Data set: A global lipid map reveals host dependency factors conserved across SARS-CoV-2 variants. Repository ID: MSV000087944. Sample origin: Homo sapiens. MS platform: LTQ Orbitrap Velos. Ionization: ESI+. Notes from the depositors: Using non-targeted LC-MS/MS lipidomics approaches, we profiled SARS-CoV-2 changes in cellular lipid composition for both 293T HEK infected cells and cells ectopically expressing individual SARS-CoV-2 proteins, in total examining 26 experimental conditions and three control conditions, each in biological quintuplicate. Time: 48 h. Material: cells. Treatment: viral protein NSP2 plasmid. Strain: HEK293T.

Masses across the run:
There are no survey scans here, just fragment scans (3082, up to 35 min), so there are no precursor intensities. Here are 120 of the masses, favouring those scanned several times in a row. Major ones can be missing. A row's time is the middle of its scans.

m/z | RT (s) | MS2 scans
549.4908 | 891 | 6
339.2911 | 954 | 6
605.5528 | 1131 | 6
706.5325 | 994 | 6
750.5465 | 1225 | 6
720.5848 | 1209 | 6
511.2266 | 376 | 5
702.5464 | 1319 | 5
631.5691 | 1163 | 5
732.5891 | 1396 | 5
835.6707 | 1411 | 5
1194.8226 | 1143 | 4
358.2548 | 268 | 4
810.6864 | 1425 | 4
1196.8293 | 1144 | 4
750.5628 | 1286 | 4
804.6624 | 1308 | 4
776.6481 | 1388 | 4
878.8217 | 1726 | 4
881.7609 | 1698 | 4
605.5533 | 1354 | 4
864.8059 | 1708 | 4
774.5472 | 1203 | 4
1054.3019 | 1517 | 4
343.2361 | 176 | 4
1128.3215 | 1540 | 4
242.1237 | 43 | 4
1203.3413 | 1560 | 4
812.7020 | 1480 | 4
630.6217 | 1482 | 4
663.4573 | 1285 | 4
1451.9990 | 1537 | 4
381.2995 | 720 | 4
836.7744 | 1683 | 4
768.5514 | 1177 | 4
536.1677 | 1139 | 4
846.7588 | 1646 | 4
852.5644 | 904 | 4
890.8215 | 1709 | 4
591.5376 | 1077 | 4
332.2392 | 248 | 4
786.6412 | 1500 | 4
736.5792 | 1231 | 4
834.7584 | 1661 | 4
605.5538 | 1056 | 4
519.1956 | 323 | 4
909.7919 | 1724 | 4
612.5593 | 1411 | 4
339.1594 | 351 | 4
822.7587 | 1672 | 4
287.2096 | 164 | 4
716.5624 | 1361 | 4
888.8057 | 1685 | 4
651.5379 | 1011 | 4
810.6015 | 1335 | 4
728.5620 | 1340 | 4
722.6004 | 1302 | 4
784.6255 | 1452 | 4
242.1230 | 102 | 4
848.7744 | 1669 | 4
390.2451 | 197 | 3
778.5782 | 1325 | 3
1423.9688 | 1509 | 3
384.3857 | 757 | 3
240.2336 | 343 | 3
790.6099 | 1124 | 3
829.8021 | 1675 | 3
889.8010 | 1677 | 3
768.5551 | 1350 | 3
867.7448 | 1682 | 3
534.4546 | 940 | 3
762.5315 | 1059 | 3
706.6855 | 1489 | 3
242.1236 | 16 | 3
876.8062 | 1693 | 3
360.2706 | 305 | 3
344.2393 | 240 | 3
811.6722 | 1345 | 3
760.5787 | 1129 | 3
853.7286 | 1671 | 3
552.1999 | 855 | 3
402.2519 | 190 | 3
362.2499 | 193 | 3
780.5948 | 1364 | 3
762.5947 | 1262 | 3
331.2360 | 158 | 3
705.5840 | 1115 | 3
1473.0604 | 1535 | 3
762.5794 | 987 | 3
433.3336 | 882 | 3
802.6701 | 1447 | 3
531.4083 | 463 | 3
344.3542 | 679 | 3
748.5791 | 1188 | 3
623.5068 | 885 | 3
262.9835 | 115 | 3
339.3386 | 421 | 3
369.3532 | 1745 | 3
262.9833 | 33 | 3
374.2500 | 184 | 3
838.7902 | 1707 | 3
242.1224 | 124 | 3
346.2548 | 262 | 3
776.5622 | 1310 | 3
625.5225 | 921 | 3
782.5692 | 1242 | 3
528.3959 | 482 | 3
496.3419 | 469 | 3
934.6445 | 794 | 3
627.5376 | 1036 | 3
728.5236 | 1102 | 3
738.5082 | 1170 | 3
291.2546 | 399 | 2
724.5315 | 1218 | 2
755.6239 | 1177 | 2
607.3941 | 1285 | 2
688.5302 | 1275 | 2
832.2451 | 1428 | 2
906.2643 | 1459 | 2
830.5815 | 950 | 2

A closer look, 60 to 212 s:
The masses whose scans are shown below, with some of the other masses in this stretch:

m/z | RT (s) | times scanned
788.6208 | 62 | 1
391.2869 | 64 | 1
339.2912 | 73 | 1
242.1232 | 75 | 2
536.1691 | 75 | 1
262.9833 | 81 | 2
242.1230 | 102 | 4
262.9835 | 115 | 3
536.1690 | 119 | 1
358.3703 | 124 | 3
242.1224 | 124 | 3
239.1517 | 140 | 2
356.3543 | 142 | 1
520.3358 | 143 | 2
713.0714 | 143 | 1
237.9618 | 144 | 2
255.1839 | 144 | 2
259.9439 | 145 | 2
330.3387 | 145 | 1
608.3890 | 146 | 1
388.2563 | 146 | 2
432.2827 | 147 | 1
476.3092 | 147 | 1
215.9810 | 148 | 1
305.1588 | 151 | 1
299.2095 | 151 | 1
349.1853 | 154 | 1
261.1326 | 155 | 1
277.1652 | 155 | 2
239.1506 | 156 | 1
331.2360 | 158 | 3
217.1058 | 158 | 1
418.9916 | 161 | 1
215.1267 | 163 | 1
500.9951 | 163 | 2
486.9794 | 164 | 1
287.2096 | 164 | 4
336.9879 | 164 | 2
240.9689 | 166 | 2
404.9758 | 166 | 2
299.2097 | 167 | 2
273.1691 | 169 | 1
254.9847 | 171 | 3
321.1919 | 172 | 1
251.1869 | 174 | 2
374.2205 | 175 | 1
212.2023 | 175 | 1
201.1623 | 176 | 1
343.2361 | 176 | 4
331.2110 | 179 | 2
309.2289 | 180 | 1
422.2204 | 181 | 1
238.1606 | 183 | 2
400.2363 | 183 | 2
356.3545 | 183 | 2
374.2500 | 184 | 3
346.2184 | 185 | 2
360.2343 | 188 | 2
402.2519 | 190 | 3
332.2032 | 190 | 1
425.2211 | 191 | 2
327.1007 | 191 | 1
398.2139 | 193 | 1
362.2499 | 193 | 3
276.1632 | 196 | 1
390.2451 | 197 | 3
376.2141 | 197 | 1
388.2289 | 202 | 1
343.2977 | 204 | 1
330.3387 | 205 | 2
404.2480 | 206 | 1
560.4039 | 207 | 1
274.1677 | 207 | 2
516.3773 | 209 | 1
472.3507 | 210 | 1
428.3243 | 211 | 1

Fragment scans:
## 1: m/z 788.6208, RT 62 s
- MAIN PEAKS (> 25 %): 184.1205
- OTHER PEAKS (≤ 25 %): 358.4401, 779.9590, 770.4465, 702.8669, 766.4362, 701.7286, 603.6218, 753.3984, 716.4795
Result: Best ion formula, uncertain: C44H87NO8P+. Much of the strong signal is not assigned to this ion.

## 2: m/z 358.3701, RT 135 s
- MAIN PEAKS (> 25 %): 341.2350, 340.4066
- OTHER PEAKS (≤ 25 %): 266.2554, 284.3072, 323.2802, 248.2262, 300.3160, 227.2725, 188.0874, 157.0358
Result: Best ion formula, uncertain: C22H48NO2+. Much of the strong signal is not assigned to this ion.

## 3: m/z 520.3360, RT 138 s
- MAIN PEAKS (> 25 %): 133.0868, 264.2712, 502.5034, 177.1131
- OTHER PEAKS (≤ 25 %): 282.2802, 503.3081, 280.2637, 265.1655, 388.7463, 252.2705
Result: [M+NH4]+ of C22H46O12, probably undecaethylene glycol, OCCOCCOCCOCCOCCOCCOCCOCCOCCOCCOCCO. Likely class: Organooxygen compounds.
Candidates for C22H46O12 [M+NH4]+, with the chance of each: undecaethylene glycol, OCCOCCOCCOCCOCCOCCOCCOCCOCCOCCOCCO (0.74); not listed (0.26)
Peak formulas, by exact mass: 133.0868 C6H13O3+; 177.1131 C8H17O4+; 252.2705 C17H34N+; 265.1655 C12H25O6+; 282.2802 C18H36NO+; 503.3081 C22H47O12+ loss of NH3

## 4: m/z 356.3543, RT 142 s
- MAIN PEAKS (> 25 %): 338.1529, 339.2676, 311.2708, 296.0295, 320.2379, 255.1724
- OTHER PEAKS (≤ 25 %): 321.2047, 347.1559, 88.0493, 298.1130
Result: Best ion formula, uncertain: C22H46NO2+. Much of the strong signal is not assigned to this ion.

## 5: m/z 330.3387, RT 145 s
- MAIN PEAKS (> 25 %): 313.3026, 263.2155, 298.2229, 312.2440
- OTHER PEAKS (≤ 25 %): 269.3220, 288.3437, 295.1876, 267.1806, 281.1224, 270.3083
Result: Best ion formula, uncertain: C20H44NO2+. Much of the strong signal is not assigned to this ion.

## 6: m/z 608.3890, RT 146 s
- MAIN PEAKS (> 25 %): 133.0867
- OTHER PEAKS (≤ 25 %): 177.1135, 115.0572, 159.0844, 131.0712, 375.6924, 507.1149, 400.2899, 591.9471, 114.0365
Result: [M+NH4]+ of C26H54O14, probably HO-PEG13-OH, OCCOCCOCCOCCOCCOCCOCCOCCOCCOCCOCCOCCOCCO. Likely class: Organooxygen compounds. This scan alone may not settle the call.
Candidates for C26H54O14 [M+NH4]+, with the chance of each: HO-PEG13-OH, OCCOCCOCCOCCOCCOCCOCCOCCOCCOCCOCCOCCOCCO (0.73); not listed (0.27)
Peak formulas, by exact mass: 131.0712 C6H11O3+; 133.0867 C6H13O3+; 177.1135 C8H17O4+

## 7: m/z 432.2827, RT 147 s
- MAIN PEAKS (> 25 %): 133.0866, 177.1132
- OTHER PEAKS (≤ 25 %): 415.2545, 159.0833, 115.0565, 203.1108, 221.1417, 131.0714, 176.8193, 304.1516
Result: [M+NH4]+ of C18H38O10, probably Nonaethylene glycol, OCCOCCOCCOCCOCCOCCOCCOCCOCCO.
Candidates for C18H38O10 [M+NH4]+, with the chance of each: Nonaethylene glycol, OCCOCCOCCOCCOCCOCCOCCOCCOCCO (0.89); not listed (0.11)
Peak formulas, by exact mass: 133.0866 C6H13O3+; 177.1132 C8H17O4+

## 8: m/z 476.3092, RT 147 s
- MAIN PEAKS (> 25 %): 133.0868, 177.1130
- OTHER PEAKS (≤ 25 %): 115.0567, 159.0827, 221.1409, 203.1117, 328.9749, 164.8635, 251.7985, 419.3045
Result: [M+NH4]+ of C20H42O11, probably decaethylene glycol, OCCOCCOCCOCCOCCOCCOCCOCCOCCOCCO. This scan alone may not settle the call.
Candidates for C20H42O11 [M+NH4]+, with the chance of each: decaethylene glycol, OCCOCCOCCOCCOCCOCCOCCOCCOCCOCCO (0.72); not listed (0.28)
Peak formulas, by exact mass: 133.0868 C6H13O3+; 177.1130 C8H17O4+

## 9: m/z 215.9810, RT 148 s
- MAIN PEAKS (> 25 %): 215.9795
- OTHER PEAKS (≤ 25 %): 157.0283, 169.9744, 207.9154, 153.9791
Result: Likely inorganic or metal-containing ion.

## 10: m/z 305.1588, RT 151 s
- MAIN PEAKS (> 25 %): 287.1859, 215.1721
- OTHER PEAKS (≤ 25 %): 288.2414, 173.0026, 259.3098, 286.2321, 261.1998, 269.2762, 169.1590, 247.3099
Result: Best ion formula, uncertain: C12H26NaO7+. This ion alone may not settle the call. Much of the strong signal is not assigned to this ion.

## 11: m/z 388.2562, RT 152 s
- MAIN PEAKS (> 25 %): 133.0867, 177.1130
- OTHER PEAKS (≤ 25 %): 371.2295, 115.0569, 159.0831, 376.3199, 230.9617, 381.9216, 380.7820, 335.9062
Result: [M+NH4]+ of C16H34O9, probably Octaethylene glycol, OCCOCCOCCOCCOCCOCCOCCOCCO. This scan alone may not settle the call.
Candidates for C16H34O9 [M+NH4]+, with the chance of each: Octaethylene glycol, OCCOCCOCCOCCOCCOCCOCCOCCO (0.72); not listed (0.28)
Peak formulas, by exact mass: 133.0867 C6H13O3+; 177.1130 C8H17O4+; 371.2295 C16H35O9+ loss of NH3

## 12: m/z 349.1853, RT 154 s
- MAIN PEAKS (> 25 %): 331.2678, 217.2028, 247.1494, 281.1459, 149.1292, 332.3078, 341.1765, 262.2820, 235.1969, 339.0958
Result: The ion is C14H30NaO8+. This ion alone may not settle the call. Much of the strong signal is not assigned to this ion.

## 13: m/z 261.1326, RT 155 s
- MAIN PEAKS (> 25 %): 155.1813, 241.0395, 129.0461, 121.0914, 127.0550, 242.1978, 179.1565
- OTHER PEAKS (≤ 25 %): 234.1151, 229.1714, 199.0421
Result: Best ion formula, uncertain: C10H22NaO6+. This scan alone may not settle the call. Much of the strong signal is not assigned to this ion.

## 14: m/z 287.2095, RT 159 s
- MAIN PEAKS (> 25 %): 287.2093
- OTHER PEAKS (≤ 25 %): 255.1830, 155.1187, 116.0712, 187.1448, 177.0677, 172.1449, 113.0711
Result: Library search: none. Formula candidates: C13H27N4O3+, score 0.65. The first would be C13H26N4O3 as [M+H]+. Under C13H27N4O3+: assigned product ions: 255.1830 C12H23N4O2+, 187.1448 C9H19N2O2+, 172.1449 C8H18N3O+, 155.1187 C8H15N2O+, 116.0712 C5H10NO2+. Mass differences fit CH4O to 255.1830.

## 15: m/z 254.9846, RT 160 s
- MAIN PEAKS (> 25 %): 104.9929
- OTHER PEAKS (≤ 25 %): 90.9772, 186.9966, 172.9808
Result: Likely salt cluster ion: C5H7O6Na4+.

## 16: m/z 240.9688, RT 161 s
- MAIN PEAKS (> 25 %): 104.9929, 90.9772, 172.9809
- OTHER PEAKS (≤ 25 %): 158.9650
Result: Likely salt cluster ion: C4H5O6Na4+.

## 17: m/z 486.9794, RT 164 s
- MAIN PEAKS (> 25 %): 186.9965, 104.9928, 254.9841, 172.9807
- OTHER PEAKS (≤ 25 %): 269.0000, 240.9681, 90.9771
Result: Likely salt cluster ion: C10H12O10F3Na6+.

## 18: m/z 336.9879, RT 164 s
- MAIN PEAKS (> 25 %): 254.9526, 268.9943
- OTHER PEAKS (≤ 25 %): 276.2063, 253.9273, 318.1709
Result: Likely inorganic or metal-containing ion. This scan alone may not settle the call.

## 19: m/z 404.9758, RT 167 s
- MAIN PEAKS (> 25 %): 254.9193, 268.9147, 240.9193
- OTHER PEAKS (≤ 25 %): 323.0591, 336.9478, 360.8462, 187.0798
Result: Likely inorganic or metal-containing ion.

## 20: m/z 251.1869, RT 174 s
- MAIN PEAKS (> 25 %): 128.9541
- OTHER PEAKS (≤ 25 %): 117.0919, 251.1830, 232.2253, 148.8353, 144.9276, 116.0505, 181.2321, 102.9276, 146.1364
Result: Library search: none. Formula: undetermined. Low-mass fragments fit 117.0919 C6H13O2+.

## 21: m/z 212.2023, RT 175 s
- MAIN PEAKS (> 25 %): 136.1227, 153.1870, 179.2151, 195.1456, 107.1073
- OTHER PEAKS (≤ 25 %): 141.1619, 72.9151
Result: Best ion formula, uncertain: C13H26NO+. This scan alone may not settle the call. Much of the strong signal is not assigned to this ion.

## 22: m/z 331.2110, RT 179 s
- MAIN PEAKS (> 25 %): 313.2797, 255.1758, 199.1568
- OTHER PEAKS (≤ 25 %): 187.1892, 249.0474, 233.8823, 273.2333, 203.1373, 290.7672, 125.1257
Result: Best ion formula, uncertain: C15H32NaO6+. This ion alone may not settle the call. Much of the strong signal is not assigned to this ion.

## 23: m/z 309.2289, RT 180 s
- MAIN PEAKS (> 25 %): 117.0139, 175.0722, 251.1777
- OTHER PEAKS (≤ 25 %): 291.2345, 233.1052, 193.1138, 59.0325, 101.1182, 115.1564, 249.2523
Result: Best ion formula, uncertain: C15H33O6+. This scan alone may not settle the call. Much of the strong signal is not assigned to this ion.

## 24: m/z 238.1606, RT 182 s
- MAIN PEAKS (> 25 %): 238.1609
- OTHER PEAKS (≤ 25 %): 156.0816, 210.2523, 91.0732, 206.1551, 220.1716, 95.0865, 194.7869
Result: Best ion formula, uncertain: C17H20N+.
Peak formulas, by exact mass: 95.0865 C7H11+; 156.0816 C11H10N+ loss of C6H10; 238.1609 C17H20N+ precursor

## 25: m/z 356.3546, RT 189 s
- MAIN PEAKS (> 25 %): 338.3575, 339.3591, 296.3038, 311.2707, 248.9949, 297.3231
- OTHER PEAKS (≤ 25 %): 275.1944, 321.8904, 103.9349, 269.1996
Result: Best ion formula, uncertain: C22H46NO2+. Much of the strong signal is not assigned to this ion.

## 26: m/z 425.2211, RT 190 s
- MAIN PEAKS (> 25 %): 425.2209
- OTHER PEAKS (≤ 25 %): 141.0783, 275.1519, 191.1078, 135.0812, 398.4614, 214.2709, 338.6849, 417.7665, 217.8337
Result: Best ion formula, uncertain: C23H29N4O4+. This scan alone may not settle the call.

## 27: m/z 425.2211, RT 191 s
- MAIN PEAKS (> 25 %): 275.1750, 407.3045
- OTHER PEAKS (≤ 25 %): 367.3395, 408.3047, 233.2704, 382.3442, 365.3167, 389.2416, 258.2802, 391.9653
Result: Best ion formula, uncertain: C23H29N4O4+. This scan alone may not settle the call. Much of the strong signal is not assigned to this ion.

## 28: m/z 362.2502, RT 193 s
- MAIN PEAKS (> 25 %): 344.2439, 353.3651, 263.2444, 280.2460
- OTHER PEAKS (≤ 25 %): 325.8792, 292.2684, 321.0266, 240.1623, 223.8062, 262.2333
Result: Best ion formula, uncertain: C25H32NO+. Much of the strong signal is not assigned to this ion.

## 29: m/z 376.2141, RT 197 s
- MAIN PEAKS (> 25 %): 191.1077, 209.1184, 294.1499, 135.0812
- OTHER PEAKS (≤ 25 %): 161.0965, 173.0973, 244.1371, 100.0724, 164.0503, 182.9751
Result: The ion is C21H30NO5+. Likely class: Benzene and substituted derivatives.
Peak formulas, by exact mass: 135.0812 C9H11O+; 161.0965 C11H13O+; 173.0973 C12H13O+; 191.1077 C12H15O2+; 209.1184 C12H17O3+; 294.1499 C19H20NO2+

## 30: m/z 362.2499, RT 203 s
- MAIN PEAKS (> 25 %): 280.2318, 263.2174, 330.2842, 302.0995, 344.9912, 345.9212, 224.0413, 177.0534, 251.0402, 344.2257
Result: Best ion formula, uncertain: C25H32NO+. This scan alone may not settle the call. Much of the strong signal is not assigned to this ion.

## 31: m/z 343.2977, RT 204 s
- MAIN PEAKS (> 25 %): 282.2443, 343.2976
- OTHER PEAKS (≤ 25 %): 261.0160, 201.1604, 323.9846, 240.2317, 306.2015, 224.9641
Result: Best ion formula, uncertain: C19H39N2O3+. This scan alone may not settle the call.
Peak formulas, by exact mass: 201.1604 C10H21N2O2+; 282.2443 C17H32NO2+ loss of C2H7NO; 343.2976 C19H39N2O3+ precursor

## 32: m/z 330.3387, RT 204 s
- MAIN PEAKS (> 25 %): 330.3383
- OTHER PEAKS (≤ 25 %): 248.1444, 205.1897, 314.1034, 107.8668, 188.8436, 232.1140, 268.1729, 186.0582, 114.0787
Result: Best ion formula, uncertain: C20H44NO2+. This scan alone may not settle the call.

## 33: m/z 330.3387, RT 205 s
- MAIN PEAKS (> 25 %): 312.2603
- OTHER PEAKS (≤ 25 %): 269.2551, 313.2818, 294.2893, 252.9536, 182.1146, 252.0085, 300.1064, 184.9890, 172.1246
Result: Best ion formula, uncertain: C20H44NO2+. Much of the strong signal is not assigned to this ion.

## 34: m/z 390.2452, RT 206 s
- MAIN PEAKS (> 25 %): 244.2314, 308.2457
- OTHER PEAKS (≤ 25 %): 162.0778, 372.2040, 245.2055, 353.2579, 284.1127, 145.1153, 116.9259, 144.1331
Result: Best ion formula, uncertain: C26H32NO2+. This scan alone may not settle the call. Much of the strong signal is not assigned to this ion.

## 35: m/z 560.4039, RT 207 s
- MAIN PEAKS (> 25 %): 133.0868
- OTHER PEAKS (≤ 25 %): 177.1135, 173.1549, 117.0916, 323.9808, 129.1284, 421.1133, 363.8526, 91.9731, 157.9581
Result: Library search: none. Formula: undetermined. Low-mass fragments fit 173.1549 C10H21O2+, 133.0868 C6H13O3+, 129.1284 C8H17O+, 117.0916 C6H13O2+. Often a marker: 133.0868 (polyethylene glycol unit); isomers are possible.

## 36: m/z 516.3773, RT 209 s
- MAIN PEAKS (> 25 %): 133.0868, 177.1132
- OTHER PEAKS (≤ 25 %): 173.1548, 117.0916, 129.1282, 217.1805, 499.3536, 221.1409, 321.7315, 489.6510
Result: [M+NH4]+ of C24H50O10; best candidate, uncertain: CCCCCCOCCOCCOCCOCCOCCOCCOCCOCCOCCO. Likely class: Organooxygen compounds.
Candidates for C24H50O10 [M+NH4]+, with the chance of each: CCCCCCOCCOCCOCCOCCOCCOCCOCCOCCOCCO (0.62); CCC(C)CCOCCOCCOCCOCCOCCOCCOCCOCCOCCO (in silico) (0.03); not listed (0.35)
Peak formulas, by exact mass: 117.0916 C6H13O2+; 129.1282 C8H17O+; 133.0868 C6H13O3+; 173.1548 C10H21O2+; 177.1132 C8H17O4+; 217.1805 C12H25O3+

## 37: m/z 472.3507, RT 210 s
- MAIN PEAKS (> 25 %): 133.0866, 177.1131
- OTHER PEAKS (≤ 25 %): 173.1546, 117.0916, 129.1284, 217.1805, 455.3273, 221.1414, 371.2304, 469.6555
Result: [M+NH4]+ of C22H46O9; best candidate, uncertain: CCCCCCOCCOCCOCCOCCOCCOCCOCCOCCO. Likely class: Organooxygen compounds.
Candidates for C22H46O9 [M+NH4]+, with the chance of each: CCCCCCOCCOCCOCCOCCOCCOCCOCCOCCO (0.65); CCC(C)CCOCCOCCOCCOCCOCCOCCOCCOCCO (0.08); not listed (0.27)
Peak formulas, by exact mass: 117.0916 C6H13O2+; 129.1284 C8H17O+; 133.0866 C6H13O3+; 173.1546 C10H21O2+; 177.1131 C8H17O4+; 217.1805 C12H25O3+; 371.2304 C16H35O9+

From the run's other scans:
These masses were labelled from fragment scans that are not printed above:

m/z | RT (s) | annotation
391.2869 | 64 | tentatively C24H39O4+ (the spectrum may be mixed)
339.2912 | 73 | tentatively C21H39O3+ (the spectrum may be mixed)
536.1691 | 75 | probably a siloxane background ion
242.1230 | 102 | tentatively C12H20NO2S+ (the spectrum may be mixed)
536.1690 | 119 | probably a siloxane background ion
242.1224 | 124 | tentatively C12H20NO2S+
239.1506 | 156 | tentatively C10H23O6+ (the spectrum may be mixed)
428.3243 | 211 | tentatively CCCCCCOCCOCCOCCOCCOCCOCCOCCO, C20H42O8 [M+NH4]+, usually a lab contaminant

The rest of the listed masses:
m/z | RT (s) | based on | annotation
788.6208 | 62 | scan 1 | tentatively C44H87NO8P+ (the spectrum may be mixed)
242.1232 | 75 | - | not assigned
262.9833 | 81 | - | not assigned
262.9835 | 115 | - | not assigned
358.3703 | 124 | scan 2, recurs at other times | tentatively C22H48NO2+ (the spectrum may be mixed) (perhaps background, or a peak's tail)
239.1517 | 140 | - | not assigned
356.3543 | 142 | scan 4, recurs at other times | tentatively C22H46NO2+ (the spectrum may be mixed) (perhaps background, or a peak's tail)
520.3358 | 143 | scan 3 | likely undecaethylene glycol, C22H46O12 [M+NH4]+, usually a lab contaminant
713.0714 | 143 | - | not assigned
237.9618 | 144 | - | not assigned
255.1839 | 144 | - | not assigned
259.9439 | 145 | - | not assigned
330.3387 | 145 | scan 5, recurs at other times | tentatively C20H44NO2+ (the spectrum may be mixed) (perhaps background, or a peak's tail)
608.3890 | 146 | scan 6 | likely HO-PEG13-OH, C26H54O14 [M+NH4]+, usually a lab contaminant
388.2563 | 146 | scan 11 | likely Octaethylene glycol, C16H34O9 [M+NH4]+, usually a lab contaminant
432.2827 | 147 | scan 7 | likely Nonaethylene glycol, C18H38O10 [M+NH4]+, usually a lab contaminant
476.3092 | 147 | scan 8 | likely decaethylene glycol, C20H42O11 [M+NH4]+, usually a lab contaminant
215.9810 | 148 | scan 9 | probably an inorganic or metal-containing ion
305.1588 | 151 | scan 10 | tentatively C12H26NaO7+ (the spectrum may be mixed)
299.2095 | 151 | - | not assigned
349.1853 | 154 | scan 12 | probably C14H30NaO8+ (the spectrum may be mixed)
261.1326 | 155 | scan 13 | tentatively C10H22NaO6+ (the spectrum may be mixed)
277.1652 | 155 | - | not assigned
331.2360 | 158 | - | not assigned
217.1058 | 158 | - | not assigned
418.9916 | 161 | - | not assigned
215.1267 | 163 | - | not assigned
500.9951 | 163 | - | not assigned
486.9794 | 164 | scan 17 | probably a salt cluster ion
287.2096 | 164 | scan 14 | not assigned
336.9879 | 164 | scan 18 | probably an inorganic or metal-containing ion
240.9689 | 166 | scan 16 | probably a salt cluster ion
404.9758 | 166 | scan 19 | probably an inorganic or metal-containing ion
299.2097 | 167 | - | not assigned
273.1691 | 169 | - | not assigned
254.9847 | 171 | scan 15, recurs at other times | probably a salt cluster ion (perhaps background, or a peak's tail)
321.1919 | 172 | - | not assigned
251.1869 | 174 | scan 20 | not assigned
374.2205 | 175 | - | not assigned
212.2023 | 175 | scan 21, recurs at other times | tentatively C13H26NO+ (the spectrum may be mixed) (perhaps background, or a peak's tail)
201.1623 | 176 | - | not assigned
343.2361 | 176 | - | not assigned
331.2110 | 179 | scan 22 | tentatively C15H32NaO6+ (the spectrum may be mixed)
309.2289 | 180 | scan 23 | tentatively C15H33O6+ (the spectrum may be mixed)
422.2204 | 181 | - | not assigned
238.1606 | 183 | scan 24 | tentatively C17H20N+
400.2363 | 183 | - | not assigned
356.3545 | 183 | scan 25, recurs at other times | tentatively C22H46NO2+ (the spectrum may be mixed) (perhaps background, or a peak's tail)
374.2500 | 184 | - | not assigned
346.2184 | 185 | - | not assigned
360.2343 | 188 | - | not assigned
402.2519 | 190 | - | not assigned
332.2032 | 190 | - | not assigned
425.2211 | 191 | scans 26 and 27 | tentatively C23H29N4O4+
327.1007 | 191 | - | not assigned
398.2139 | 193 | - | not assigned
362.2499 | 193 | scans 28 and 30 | tentatively C25H32NO+ (the spectrum may be mixed)
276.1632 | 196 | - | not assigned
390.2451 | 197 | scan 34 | tentatively C26H32NO2+ (the spectrum may be mixed)
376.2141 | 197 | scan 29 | C21H30NO5+
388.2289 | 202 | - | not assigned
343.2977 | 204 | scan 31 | tentatively C19H39N2O3+
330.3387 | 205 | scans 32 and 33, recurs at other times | tentatively C20H44NO2+ (perhaps background, or a peak's tail)
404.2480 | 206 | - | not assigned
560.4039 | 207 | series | likely an ethoxylated polymer, one of a series with steps of C2H4O
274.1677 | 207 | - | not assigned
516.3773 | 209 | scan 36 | tentatively CCCCCCOCCOCCOCCOCCOCCOCCOCCOCCOCCO, C24H50O10 [M+NH4]+, usually a lab contaminant
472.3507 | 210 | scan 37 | tentatively CCCCCCOCCOCCOCCOCCOCCOCCOCCOCCO, C22H46O9 [M+NH4]+, usually a lab contaminant